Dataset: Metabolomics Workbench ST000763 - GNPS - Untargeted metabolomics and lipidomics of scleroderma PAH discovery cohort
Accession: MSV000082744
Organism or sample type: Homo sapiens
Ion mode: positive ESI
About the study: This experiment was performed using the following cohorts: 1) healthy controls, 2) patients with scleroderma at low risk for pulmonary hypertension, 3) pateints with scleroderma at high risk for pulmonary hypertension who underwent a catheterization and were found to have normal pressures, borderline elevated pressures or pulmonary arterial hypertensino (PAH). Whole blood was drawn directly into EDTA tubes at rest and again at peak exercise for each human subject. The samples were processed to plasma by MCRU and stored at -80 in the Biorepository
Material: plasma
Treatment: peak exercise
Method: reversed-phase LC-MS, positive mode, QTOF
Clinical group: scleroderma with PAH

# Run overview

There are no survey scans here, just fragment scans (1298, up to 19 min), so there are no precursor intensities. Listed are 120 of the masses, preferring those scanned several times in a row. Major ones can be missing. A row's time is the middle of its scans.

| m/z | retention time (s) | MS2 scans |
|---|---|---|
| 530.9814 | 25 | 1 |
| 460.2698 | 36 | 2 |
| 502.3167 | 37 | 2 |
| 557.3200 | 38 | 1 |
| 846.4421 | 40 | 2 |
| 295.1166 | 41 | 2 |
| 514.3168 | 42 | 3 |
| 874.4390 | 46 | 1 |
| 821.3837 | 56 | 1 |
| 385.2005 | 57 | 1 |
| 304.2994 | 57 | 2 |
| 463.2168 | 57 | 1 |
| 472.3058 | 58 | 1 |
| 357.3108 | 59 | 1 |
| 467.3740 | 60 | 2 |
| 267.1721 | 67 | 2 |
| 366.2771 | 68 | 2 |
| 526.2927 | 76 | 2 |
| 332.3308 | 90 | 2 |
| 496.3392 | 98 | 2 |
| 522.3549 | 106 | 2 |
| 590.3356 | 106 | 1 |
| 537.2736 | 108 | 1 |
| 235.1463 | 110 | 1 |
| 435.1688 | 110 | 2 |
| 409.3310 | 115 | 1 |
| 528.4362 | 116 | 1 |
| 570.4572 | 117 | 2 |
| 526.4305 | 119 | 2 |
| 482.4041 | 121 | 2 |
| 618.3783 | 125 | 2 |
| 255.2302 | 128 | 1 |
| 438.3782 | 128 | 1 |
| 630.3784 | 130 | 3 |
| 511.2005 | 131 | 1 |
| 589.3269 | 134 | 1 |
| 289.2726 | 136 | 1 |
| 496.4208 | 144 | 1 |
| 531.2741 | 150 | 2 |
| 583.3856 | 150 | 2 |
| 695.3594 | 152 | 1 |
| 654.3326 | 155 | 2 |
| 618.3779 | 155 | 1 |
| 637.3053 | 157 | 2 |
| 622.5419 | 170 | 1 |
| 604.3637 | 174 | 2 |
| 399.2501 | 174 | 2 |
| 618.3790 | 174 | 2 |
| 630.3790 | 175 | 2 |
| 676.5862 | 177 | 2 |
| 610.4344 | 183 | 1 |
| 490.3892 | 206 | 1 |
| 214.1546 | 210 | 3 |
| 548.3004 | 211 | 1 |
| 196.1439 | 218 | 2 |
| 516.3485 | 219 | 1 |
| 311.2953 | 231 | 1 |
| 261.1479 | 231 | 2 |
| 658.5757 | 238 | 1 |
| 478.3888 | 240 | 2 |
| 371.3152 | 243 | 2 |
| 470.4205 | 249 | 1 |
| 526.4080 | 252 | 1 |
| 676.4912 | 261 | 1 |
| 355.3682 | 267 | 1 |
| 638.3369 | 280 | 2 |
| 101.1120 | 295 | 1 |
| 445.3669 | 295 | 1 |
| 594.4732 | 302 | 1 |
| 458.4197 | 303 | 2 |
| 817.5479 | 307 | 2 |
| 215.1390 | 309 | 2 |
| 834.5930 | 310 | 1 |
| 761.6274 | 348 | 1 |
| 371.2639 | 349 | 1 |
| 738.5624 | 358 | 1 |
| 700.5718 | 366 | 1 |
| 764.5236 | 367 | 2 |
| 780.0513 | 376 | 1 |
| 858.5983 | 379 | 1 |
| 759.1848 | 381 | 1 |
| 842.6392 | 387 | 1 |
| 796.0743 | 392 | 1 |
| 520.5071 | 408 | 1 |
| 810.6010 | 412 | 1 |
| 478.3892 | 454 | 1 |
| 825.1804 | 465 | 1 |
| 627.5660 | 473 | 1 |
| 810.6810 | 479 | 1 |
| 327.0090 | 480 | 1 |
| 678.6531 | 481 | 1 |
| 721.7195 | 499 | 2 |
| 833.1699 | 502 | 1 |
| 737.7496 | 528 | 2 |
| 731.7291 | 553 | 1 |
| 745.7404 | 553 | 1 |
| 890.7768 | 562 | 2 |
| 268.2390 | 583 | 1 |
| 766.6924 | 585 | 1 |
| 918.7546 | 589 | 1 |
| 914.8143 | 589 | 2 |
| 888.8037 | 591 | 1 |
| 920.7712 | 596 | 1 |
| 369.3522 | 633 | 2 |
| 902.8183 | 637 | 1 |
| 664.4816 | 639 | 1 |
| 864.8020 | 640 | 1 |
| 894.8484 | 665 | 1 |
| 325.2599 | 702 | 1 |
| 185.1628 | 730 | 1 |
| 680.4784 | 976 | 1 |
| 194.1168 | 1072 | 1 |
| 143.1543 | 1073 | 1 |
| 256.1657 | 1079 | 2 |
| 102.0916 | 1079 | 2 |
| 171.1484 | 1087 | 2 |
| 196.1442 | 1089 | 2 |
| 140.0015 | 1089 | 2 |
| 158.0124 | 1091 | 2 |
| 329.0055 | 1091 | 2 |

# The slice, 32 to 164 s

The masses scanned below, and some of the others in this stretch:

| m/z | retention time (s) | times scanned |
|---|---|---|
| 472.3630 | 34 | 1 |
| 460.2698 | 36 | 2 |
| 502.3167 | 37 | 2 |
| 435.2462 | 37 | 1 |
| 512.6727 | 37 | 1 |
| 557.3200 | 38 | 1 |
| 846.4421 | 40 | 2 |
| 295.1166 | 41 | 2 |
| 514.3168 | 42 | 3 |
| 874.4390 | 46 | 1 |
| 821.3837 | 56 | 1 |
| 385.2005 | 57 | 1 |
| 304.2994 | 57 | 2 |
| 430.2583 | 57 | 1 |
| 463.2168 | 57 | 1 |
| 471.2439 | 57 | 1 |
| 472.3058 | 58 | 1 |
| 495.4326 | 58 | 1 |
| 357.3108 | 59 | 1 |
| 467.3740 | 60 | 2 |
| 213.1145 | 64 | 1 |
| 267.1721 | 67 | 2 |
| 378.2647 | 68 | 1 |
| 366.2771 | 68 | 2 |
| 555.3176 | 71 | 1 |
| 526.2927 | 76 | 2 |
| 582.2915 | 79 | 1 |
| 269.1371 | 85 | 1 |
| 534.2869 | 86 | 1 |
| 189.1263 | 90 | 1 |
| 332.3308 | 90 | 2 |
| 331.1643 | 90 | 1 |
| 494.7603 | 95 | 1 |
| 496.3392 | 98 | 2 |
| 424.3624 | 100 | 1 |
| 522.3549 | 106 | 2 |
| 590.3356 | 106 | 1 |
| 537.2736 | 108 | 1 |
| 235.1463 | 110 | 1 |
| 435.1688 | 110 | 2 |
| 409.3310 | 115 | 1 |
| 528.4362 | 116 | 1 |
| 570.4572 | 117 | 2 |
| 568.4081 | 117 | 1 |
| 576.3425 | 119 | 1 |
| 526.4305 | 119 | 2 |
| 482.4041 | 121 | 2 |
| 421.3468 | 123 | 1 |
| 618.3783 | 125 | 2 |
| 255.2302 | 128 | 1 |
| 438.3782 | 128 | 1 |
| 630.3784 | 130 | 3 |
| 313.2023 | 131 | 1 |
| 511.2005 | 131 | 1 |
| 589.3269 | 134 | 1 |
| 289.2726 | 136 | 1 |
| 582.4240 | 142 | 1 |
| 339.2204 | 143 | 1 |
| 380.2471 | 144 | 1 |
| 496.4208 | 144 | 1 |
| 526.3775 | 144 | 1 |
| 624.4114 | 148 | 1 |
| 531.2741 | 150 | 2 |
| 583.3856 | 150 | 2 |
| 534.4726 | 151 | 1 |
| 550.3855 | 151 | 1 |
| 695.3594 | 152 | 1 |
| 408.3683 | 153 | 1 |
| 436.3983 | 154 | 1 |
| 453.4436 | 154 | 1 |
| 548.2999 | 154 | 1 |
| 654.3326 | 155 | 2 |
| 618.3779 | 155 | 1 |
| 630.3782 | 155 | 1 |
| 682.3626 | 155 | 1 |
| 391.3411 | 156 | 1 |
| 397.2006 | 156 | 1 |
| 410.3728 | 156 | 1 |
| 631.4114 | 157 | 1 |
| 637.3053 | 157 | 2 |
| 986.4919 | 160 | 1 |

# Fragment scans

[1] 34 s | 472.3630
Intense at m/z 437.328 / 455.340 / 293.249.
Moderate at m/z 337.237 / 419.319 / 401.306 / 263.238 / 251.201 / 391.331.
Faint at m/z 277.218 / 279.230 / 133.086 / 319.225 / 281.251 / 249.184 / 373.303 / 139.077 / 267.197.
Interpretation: Level 4: C26H46O6 | [M+NH4]+.
Peak assignments:
  139.077 C8H11O2+
  249.184 C16H25O2+
  251.201 C16H27O2+
  263.238 C18H31O+
  267.197 C16H27O3+
  293.249 C19H33O2+
  401.306 C26H41O3+
  419.319 C26H43O4+ (2 H2O + NH3 lost)
  437.328 C26H45O5+ (H2O + NH3 lost)
  455.340 C26H47O6+ (NH3 lost)

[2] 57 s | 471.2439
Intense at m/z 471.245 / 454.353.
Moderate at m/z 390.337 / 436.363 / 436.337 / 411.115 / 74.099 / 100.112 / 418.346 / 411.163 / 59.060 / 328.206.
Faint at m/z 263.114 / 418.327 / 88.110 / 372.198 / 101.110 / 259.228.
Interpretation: By mass alone: 100.112 C6H14N+, 59.060 C2H7N2+.

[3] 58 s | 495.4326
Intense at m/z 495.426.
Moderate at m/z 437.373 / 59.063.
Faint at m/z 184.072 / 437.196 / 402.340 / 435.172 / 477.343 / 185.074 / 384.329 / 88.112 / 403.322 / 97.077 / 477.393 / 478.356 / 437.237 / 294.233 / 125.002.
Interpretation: By mass alone: 97.077 C5H9N2+, 88.112 C5H14N+.

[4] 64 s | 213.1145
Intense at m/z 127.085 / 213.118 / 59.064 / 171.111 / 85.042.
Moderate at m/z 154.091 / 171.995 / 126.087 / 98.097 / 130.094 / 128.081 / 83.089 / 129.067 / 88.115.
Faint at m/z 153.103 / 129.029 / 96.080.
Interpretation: By mass alone: 98.097 C6H12N+.

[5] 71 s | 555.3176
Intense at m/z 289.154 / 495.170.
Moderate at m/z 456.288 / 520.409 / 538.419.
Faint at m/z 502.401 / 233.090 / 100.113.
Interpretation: The ion is C24H54NaO8P2+. Estimated probability 0.94. Likely class: Organic phosphoric acids and derivatives.
Peak assignments:
  233.090 C8H19NaO4P+
  289.154 C12H27NaO4P+

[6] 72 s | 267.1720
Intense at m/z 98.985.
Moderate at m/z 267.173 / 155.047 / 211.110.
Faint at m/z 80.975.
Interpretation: Best structure, with high confidence: Tributyl phosphate, CCCCOP(=O)(OCCCC)OCCCC (C12H27O4P, [M+H]+). Estimated probability 0.92. Likely class: Organic phosphoric acids and derivatives.
Possible structures for C12H27O4P [M+H]+ (probability):
  Tributyl phosphate, CCCCOP(=O)(OCCCC)OCCCC 0.92
  none of these 0.08
Peak assignments:
  80.975 H2O3P+
  98.985 H4O4P+
  155.047 C4H12O4P+
  211.110 C8H20O4P+ (C4H8 lost)
  267.173 C12H28O4P+ (precursor)

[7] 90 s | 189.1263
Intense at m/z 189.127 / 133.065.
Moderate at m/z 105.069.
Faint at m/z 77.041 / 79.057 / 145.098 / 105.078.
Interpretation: The ion is C13H17O+. Estimated probability 0.99.
Possible structures for C13H16O [M+H]+ (probability):
  1-(4-ethylphenyl)-3-methylbut-2-en-1-one, CCc1ccc(C(=O)C=C(C)C)cc1 0.12
  none of these 0.88
Peak assignments:
  105.069 C8H9+ (C5H8O lost)
  133.065 C9H9O+ (C4H8 lost)
  189.127 C13H17O+ (precursor)

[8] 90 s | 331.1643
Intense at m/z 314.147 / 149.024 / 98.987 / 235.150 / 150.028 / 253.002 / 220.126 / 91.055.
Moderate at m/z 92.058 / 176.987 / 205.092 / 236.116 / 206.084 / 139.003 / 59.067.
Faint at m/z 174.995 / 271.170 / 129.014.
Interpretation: By mass alone: 91.055 C7H7+.

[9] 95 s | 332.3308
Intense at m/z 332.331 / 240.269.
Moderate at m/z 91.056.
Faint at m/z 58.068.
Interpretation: [M]+ of C23H42N; probably Benzyl-dimethyl-tetradecylammonium, CCCCCCCCCCCCCC[N+](C)(C)Cc1ccccc1 or a near isomer. Estimated probability 0.86. Likely class: Benzene and substituted derivatives. This scan alone may not settle the call.
Peak assignments:
  240.269 C16H34N+ (C7H8 lost)
  332.331 C23H42N+ (precursor)

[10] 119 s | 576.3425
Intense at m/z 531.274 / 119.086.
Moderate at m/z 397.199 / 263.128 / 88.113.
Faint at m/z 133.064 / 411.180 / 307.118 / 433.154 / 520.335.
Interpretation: By mass alone: 119.086 C9H11+, 88.113 C5H14N+.

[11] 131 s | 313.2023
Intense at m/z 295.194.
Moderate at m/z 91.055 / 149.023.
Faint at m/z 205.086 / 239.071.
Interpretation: Candidate ion formulas, none certain: C18H25N4O+, score 0.76. The first would be C18H24N4O as [M+H]+. Under C18H25N4O+: fragment formulas: 295.194 C18H23N4+, 91.055 C7H7+.

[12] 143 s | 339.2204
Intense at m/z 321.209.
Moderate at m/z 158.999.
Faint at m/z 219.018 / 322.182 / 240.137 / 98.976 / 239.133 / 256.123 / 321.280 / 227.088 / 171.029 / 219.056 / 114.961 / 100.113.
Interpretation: Mass differences fit H2O to 321.209. Candidate ion formulas, none certain: C18H32N2O2P+, score 0.12; C20H27N4O+, score 0.09.

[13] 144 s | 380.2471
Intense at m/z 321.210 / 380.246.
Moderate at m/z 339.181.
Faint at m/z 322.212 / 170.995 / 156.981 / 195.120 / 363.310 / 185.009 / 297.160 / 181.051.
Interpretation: Candidate ion formulas, none certain: C18H38NO5S+, score 0.13.

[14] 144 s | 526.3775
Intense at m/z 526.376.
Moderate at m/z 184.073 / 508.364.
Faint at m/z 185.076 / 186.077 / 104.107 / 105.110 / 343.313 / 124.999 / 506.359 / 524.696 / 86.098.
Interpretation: Mass differences fit H2O to 508.364. By mass alone: 104.107 C5H14NO+.

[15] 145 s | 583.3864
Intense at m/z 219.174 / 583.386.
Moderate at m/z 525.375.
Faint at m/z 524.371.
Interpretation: Tentative composition C33H51N4O5+. Estimated probability 0.57.
Possible structures for C33H47N3O5 [M+NH4]+ (probability):
  CC(C)(C)c1cc(Cn2c(=O)[nH]c(=O)n(Cc3cc(C(C)(C)C)c(O)c(C(C)(C)C)c3)c2=O)cc(C(C)(C)C)c1O 0.46
  none of these 0.54
Peak assignments:
  219.174 C15H23O+
  583.386 C33H51N4O5+ (precursor)

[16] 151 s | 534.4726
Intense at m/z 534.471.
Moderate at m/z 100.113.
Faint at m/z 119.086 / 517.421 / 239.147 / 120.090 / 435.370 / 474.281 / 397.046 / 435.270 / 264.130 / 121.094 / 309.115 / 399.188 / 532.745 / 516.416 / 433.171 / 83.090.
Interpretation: By mass alone: 119.086 C9H11+, 100.113 C6H14N+.

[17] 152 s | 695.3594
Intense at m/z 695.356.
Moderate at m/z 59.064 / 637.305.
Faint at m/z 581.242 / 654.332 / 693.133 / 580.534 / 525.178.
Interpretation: Tentative composition C35H57N2O8P2+. Another ion of the same compound would help confirm this. Estimated probability 0.75.
Peak assignments:
  581.242 C29H43O8P2+
  637.305 C33H51O8P2+ (C2H6N2 lost)
  654.332 C33H54NO8P2+ (C2H3N lost)
  695.356 C35H57N2O8P2+ (precursor)

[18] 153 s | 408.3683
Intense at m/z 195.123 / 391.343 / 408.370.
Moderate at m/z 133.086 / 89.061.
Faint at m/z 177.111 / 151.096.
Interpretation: [M+NH4]+ of C22H46O5; a weak lead is 2-[2-[2-(2-tetradecoxyethoxy)ethoxy]ethoxy]ethanol, CCCCCCCCCCCCCCOCCOCCOCCOCCO or something close to it. Estimated probability 0.51. Likely class: Organooxygen compounds.
Peak assignments:
  151.096 C6H15O4+
  195.123 C8H19O5+
  391.343 C22H47O5+ (NH3 lost)
  408.370 C22H50NO5+ (precursor)

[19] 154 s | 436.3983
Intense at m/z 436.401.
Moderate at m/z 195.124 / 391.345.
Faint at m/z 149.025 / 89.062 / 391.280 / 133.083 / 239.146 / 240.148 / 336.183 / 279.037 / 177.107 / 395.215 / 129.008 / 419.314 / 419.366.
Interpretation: Tentative composition C24H54NO5+. This scan alone may not settle the call.

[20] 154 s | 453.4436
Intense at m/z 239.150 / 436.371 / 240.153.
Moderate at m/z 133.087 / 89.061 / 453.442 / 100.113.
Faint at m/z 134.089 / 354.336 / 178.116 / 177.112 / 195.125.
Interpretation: By mass alone: 133.087 C6H13O3+, 100.113 C6H14N+, 89.061 C4H9O2+.

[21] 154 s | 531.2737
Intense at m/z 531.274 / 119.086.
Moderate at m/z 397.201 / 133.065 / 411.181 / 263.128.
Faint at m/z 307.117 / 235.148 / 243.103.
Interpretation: Tentative composition C33H39O6+. Another ion of the same compound would help confirm this. Estimated probability 0.88.
Peak assignments:
  119.086 C9H11+
  133.065 C9H9O+
  235.148 C18H19+
  243.103 C15H15O3+
  263.128 C15H19O4+
  307.117 C16H19O6+
  397.201 C24H29O5+
  411.181 C24H27O6+
  531.274 C33H39O6+ (precursor)

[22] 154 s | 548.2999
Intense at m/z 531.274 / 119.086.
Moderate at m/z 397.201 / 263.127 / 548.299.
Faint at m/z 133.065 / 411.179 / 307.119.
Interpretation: Likely formula C33H38O6 ([M+NH4]+, ion C33H42NO6+). Estimated probability 0.90.
Peak assignments:
  119.086 C9H11+
  133.065 C9H9O+
  263.127 C15H19O4+
  307.119 C16H19O6+
  397.201 C24H29O5+
  411.179 C24H27O6+
  531.274 C33H39O6+ (NH3 lost)
  548.299 C33H42NO6+ (precursor)

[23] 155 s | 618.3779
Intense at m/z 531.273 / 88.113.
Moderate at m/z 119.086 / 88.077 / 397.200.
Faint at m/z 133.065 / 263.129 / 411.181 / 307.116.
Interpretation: By mass alone: 119.086 C9H11+, 88.113 C5H14N+, 88.077 C4H10NO+. Candidate ion formulas, none certain: C38H52NO6+, score 0.08.

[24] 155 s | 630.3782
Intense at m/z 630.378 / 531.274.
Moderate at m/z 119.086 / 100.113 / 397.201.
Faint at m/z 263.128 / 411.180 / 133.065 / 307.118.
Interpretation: By mass alone: 119.086 C9H11+, 100.113 C6H14N+. Candidate ion formulas, none certain: C32H57NO9P+, score 0.33; C39H52NO6+, score 0.12.

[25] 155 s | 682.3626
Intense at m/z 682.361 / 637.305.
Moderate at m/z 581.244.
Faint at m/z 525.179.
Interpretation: Mass differences fit C2H7N to 637.305. Candidate ion formulas, none certain: C31H56NO15+, score 0.21.

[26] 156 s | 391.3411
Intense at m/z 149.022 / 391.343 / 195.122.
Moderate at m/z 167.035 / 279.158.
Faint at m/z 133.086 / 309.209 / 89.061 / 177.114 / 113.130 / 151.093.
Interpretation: Comes out with scan 18, and together they fit one molecule, C22H46O5, as [M+NH4]+ there and [M+H]+ here. The ion is then C22H47O5+.

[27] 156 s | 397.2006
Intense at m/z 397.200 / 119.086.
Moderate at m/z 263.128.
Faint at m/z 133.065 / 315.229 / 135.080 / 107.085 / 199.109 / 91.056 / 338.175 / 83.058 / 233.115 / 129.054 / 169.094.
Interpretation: The ion is C24H29O5+. Estimated probability 0.94.
Possible structures for C24H30O6 [M+H-H2O]+ (probability):
  Dimethyldibenzylidene sorbitol, Cc1ccc(C2OC3COC(c4ccc(C)c(C)c4)OC3C(C(O)CO)O2)cc1C 0.21
  Cc1ccc(C)c(C2OC3COC(c4cc(C)ccc4C)OC3C(C(O)CO)O2)c1 0.04
  none of these 0.75
Peak assignments:
  107.085 C8H11+
  119.086 C9H11+
  129.054 C6H9O3+
  133.065 C9H9O+
  135.080 C9H11O+
  263.128 C15H19O4+
  397.200 C24H29O5+ (precursor)

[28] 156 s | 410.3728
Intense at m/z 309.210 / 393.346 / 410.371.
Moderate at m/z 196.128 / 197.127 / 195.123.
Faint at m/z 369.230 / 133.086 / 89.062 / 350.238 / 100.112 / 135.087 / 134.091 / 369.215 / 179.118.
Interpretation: Mass differences fit NH3 to 393.346. By mass alone: 100.112 C6H14N+.

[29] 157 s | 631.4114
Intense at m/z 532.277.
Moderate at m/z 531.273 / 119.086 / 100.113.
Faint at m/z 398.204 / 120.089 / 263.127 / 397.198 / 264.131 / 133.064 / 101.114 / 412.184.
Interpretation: By mass alone: 119.086 C9H11+, 100.113 C6H14N+.

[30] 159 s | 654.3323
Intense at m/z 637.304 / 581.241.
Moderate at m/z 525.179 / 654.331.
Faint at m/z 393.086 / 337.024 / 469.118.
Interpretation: [M+NH4]+ of C33H50O8P2; best candidate, uncertain: CC(C)(C)c1ccc(OP2(=O)OCC3(CO2)COP(=O)(Oc2ccc(C(C)(C)C)cc2C(C)(C)C)OC3)c(C(C)(C)C)c1. Estimated probability 0.63.
Possible structures for C33H50O8P2 [M+NH4]+ (probability):
  CC(C)(C)c1ccc(OP2(=O)OCC3(CO2)COP(=O)(Oc2ccc(C(C)(C)C)cc2C(C)(C)C)OC3)c(C(C)(C)C)c1 0.63
  none of these 0.37
Peak assignments:
  337.024 C11H15O8P2+
  393.086 C15H23O8P2+
  525.179 C25H35O8P2+
  581.241 C29H43O8P2+ (C4H11N lost)
  637.304 C33H51O8P2+ (NH3 lost)
  654.331 C33H54NO8P2+ (precursor)

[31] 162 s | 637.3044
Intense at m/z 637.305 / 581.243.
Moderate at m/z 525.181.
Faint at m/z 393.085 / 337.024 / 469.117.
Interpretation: Appears at about the same time as scan 30, and together they fit one molecule, C33H50O8P2, as [M+NH4]+ there and [M+H]+ here. So this ion is probably C33H51O8P2+.
Peak assignments:
  337.024 C11H15O8P2+
  393.085 C15H23O8P2+
  469.117 C21H27O8P2+
  525.181 C25H35O8P2+
  581.243 C29H43O8P2+ (C4H8 lost)
  637.305 C33H51O8P2+ (precursor)

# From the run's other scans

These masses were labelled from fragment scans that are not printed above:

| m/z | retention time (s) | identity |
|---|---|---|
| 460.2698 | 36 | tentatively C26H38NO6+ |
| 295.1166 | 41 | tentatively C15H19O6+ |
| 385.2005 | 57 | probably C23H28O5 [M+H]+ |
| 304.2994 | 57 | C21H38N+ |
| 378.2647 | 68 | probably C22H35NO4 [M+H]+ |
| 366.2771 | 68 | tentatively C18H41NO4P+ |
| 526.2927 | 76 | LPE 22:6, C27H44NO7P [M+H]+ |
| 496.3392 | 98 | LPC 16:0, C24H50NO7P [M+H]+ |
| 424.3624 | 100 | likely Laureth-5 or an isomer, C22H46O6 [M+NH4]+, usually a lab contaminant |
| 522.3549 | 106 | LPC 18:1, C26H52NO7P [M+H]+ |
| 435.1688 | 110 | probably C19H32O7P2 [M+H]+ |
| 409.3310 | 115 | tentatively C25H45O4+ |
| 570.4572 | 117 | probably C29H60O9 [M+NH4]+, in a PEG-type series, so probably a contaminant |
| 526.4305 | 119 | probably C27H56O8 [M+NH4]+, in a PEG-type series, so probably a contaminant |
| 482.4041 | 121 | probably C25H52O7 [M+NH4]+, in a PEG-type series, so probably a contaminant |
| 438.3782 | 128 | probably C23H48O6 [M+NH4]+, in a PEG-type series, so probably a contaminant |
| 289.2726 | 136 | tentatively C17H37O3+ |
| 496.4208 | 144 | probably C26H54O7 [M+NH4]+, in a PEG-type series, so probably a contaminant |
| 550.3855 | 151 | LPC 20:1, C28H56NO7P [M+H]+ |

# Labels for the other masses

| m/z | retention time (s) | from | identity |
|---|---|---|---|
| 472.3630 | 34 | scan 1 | probably C26H46O6 [M+NH4]+ |
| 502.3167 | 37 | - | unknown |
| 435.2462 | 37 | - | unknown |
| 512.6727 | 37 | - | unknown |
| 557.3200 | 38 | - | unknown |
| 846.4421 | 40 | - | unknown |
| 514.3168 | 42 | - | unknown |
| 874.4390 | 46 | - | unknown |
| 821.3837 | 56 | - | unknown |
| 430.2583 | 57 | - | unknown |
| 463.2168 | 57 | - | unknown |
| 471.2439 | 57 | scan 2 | unknown |
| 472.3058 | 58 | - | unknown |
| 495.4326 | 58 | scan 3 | unknown |
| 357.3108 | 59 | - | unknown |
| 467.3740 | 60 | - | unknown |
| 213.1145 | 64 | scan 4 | unknown |
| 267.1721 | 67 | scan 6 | Tributyl phosphate, C12H27O4P [M+H]+, usually a lab contaminant |
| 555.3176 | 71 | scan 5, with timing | probably [2M+Na]+ of the molecule that gives 267.1721 (Tributyl phosphate), usually a lab contaminant |
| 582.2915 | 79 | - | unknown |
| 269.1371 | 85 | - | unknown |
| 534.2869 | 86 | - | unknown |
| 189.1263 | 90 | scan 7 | C13H17O+ |
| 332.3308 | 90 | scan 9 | likely Benzyl-dimethyl-tetradecylammonium or an isomer, C23H42N [M]+, usually a lab contaminant |
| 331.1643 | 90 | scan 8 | unknown |
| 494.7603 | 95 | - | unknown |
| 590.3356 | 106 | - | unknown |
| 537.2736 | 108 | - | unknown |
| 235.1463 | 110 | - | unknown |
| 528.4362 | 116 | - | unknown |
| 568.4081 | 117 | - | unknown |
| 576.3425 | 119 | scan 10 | unknown |
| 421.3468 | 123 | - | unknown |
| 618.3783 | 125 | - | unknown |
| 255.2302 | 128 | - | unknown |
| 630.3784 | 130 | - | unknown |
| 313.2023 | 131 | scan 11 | unknown |
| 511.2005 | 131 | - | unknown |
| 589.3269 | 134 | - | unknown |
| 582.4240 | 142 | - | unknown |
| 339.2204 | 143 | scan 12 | unknown |
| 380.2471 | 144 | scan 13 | unknown |
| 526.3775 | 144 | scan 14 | unknown |
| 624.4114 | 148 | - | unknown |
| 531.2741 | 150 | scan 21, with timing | probably [M+H]+ of the molecule that gives 548.2999 (C33H38O6) |
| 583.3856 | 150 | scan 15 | tentatively C33H51N4O5+ |
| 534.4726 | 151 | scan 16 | unknown |
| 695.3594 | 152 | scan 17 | tentatively C35H57N2O8P2+ |
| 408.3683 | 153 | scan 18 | tentatively 2-[2-[2-(2-tetradecoxyethoxy)ethoxy]ethoxy]ethanol or an isomer, C22H46O5 [M+NH4]+, usually a lab contaminant |
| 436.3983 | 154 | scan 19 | tentatively C24H54NO5+ |
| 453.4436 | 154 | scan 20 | unknown |
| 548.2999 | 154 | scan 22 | probably C33H38O6 [M+NH4]+ |
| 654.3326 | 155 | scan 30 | tentatively CC(C)(C)c1ccc(OP2(=O)OCC3(CO2)COP(=O)(Oc2ccc(C(C)(C)C)cc2C(C)(C)C)OC3)c(C(C)(C)C)c1, C33H50O8P2 [M+NH4]+, usually a lab contaminant |
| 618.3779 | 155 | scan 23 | unknown |
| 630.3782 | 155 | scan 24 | unknown |
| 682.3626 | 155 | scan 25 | unknown |
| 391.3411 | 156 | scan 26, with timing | probably [M+H]+ of the molecule that gives 408.3683 (C22H46O5), usually a lab contaminant |
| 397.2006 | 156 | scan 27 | C24H29O5+ |
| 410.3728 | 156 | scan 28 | unknown |
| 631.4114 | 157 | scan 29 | unknown |
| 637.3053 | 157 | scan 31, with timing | probably [M+H]+ of the molecule that gives 654.3326 (C33H50O8P2), usually a lab contaminant |
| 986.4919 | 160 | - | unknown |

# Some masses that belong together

- At 67 s, 2 masses probably come from one molecule, Tributyl phosphate (C12H27O4P), usually a lab contaminant: 267.1721 [M+H]+ and 555.3176 [2M+Na]+.
- At 153 s, 2 masses probably come from one molecule, tentatively 2-[2-[2-(2-tetradecoxyethoxy)ethoxy]ethoxy]ethanol or an isomer (C22H46O5), usually a lab contaminant: 408.3683 [M+NH4]+ and 391.3411 [M+H]+.
- At 154 s, 2 masses probably come from one molecule, C33H38O6: 548.2999 [M+NH4]+ and 531.2741 [M+H]+.
- At 155 s, 2 masses probably come from one molecule, tentatively CC(C)(C)c1ccc(OP2(=O)OCC3(CO2)COP(=O)(Oc2ccc(C(C)(C)C)cc2C(C)(C)C)OC3)c(C(C)(C)C)c1 (C33H50O8P2), usually a lab contaminant: 654.3326 [M+NH4]+ and 637.3053 [M+H]+.